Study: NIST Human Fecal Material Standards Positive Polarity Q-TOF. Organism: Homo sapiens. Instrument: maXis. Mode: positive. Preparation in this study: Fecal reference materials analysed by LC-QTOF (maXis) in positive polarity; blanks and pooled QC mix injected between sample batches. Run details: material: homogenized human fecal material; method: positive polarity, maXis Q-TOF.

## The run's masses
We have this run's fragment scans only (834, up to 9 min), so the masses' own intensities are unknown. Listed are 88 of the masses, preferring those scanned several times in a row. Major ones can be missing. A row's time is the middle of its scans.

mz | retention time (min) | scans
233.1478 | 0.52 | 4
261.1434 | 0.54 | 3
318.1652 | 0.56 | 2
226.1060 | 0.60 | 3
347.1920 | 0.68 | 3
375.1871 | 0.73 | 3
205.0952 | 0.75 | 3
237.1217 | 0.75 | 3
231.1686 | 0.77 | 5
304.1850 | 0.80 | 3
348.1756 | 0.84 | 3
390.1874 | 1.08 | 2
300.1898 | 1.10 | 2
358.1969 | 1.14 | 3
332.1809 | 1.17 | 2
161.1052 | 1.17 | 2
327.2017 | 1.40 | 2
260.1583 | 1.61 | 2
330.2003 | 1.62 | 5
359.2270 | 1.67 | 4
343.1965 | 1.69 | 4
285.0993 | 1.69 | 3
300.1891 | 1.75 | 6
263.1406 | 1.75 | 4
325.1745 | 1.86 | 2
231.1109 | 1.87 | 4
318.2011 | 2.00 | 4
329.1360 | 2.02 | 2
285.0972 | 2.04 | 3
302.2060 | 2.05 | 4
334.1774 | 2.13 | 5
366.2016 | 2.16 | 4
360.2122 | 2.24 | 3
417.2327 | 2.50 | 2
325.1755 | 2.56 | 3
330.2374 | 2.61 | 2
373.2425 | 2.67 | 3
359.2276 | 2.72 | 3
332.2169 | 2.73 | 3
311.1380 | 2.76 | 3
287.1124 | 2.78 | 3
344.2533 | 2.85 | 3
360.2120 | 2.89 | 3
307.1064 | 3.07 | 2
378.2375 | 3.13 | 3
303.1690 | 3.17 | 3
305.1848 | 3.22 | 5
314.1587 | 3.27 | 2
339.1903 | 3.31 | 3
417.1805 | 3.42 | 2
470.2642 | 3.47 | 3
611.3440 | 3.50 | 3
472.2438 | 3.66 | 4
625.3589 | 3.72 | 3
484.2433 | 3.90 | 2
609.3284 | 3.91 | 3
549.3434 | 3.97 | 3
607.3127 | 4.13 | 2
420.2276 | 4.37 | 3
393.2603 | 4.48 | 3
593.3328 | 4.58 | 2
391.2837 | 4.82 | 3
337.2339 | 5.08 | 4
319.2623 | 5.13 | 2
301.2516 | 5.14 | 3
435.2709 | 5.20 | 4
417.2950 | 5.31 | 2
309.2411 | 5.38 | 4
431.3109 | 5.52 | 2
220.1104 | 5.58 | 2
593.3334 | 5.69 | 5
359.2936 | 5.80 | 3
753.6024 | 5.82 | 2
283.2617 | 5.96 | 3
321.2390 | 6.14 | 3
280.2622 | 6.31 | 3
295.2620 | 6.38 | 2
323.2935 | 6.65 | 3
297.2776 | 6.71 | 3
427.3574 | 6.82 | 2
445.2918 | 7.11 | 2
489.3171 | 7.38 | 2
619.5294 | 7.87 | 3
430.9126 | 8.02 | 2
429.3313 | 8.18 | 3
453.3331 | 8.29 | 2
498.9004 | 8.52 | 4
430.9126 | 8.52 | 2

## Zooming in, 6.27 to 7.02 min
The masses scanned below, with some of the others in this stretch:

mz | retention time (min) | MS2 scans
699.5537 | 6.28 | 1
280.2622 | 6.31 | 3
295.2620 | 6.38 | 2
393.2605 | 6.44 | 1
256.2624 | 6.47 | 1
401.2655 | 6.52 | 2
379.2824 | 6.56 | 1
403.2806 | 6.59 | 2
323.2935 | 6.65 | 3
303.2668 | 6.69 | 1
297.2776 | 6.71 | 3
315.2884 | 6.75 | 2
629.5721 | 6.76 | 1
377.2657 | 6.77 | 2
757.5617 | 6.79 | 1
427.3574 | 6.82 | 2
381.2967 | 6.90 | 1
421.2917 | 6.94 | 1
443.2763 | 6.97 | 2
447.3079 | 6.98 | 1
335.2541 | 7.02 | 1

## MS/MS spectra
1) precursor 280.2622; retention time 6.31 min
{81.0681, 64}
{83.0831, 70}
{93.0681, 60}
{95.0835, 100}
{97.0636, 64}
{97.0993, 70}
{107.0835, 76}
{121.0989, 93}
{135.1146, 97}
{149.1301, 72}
Composition C18H34NO+; not identified further. Confidence 0.98.
Annotated peaks:
81.0681: C6H9+
93.0681: C7H9+
95.0835: C7H11+
97.0636: C6H9O+
97.0993: C7H13+
107.0835: C8H11+
121.0989: C9H13+
135.1146: C10H15+
149.1301: C11H17+

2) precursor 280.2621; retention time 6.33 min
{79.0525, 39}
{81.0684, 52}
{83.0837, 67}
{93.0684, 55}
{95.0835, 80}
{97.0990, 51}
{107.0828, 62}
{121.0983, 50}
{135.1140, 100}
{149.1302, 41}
Composition C18H34NO+; not identified further. Confidence 0.98.
Annotated peaks:
79.0525: C6H7+
81.0684: C6H9+
83.0837: C6H11+
93.0684: C7H9+
95.0835: C7H11+
97.0990: C7H13+
135.1140: C10H15+
149.1302: C11H17+

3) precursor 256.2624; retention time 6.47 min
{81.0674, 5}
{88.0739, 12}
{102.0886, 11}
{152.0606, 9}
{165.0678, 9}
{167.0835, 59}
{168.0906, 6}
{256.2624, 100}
Ion formula probably C16H34NO+.

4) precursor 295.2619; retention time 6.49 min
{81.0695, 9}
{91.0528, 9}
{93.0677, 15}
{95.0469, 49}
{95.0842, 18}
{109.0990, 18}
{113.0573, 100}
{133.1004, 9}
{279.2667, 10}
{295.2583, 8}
Ion C19H35O2+, likely [M+H]+ of C19H34O2; structure open. Confidence 0.72.
Annotated peaks:
81.0695: C6H9+
91.0528: C7H7+
93.0677: C7H9+
95.0469: C6H7O+
95.0842: C7H11+
109.0990: C8H13+
113.0573: C6H9O2+
133.1004: C10H13+
295.2583: precursor

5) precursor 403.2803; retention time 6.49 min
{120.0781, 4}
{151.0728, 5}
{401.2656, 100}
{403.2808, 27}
Ion formula probably C23H40NaO4+. A better scan would help confirm this.

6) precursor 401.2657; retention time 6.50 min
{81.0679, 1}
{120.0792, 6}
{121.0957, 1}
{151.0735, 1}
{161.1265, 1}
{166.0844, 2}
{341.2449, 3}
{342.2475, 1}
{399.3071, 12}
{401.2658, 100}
Formula: undetermined. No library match.

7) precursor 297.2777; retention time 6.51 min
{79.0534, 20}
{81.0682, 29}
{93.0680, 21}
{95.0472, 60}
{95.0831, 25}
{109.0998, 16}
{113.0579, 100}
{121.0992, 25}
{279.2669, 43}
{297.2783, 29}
Ion C19H37O2+, likely [M+H]+ of C19H36O2; structure open. Confidence 0.81.
Annotated peaks:
79.0534: C6H7+
81.0682: C6H9+
93.0680: C7H9+
95.0472: C6H7O+
109.0998: C8H13+
113.0579: C6H9O2+
121.0992: C9H13+
279.2669: C19H35O+
297.2783: precursor

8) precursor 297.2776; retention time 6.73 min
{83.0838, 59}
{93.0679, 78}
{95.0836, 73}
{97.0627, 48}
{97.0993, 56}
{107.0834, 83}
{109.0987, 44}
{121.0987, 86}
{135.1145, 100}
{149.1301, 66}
Composition C19H37O2+; not identified further. Confidence 1.00.
Annotated peaks:
83.0838: C6H11+
93.0679: C7H9+
95.0836: C7H11+
97.0627: C6H9O+
97.0993: C7H13+
107.0834: C8H11+
109.0987: C8H13+
121.0987: C9H13+
135.1145: C10H15+
149.1301: C11H17+

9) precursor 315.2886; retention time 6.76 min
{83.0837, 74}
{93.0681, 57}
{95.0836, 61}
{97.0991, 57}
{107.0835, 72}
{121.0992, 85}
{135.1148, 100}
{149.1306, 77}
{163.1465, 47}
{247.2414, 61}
Ion C19H39O3+, likely [M+H]+ of C19H38O3; structure open. Confidence 0.90.
Annotated peaks:
83.0837: C6H11+
93.0681: C7H9+
95.0836: C7H11+
97.0991: C7H13+
107.0835: C8H11+
121.0992: C9H13+
135.1148: C10H15+
149.1306: C11H17+
163.1465: C12H19+

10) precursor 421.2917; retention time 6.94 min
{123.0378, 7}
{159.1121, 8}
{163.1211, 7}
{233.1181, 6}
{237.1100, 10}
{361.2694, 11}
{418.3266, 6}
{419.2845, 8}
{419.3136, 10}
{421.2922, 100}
Ion formula probably C25H41O5+. Another ion of the same compound would help confirm this.

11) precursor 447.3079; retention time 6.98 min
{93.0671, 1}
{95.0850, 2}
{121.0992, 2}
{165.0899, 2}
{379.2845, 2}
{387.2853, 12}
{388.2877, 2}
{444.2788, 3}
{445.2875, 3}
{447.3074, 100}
Mass differences fit C2H4O2 to 387.2853. Small ions: 95.0850 C7H11+. Formula: undetermined. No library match.

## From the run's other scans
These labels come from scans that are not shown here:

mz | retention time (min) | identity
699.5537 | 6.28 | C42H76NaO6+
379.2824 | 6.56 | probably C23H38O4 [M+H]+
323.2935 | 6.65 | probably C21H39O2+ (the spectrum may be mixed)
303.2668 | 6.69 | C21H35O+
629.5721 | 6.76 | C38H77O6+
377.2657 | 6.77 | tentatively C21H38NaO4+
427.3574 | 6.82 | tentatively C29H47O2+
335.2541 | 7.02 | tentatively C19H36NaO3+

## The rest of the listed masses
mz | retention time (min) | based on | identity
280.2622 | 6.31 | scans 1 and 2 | C18H34NO+
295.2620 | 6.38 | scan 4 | probably C19H34O2 [M+H]+
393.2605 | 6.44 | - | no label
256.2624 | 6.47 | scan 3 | tentatively C16H34NO+
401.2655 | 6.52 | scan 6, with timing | probably [M+Na]+ of the molecule that gives 379.2824 (C23H38O4)
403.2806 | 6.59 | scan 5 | tentatively C23H40NaO4+
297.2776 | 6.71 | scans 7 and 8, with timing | probably [M+H-H2O]+ of the molecule that gives 315.2884 (C19H38O3)
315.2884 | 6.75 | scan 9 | probably C19H38O3 [M+H]+
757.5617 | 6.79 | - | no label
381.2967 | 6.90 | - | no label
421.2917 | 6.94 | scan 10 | tentatively C25H41O5+
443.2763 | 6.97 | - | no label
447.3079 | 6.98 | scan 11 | no label

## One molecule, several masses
- At 6.56 min, 2 masses probably come from one molecule, C23H38O4: 379.2824 [M+H]+ and 401.2655 [M+Na]+.
- At 6.75 min, 2 masses probably come from one molecule, C19H38O3: 315.2884 [M+H]+ and 297.2776 [M+H-H2O]+.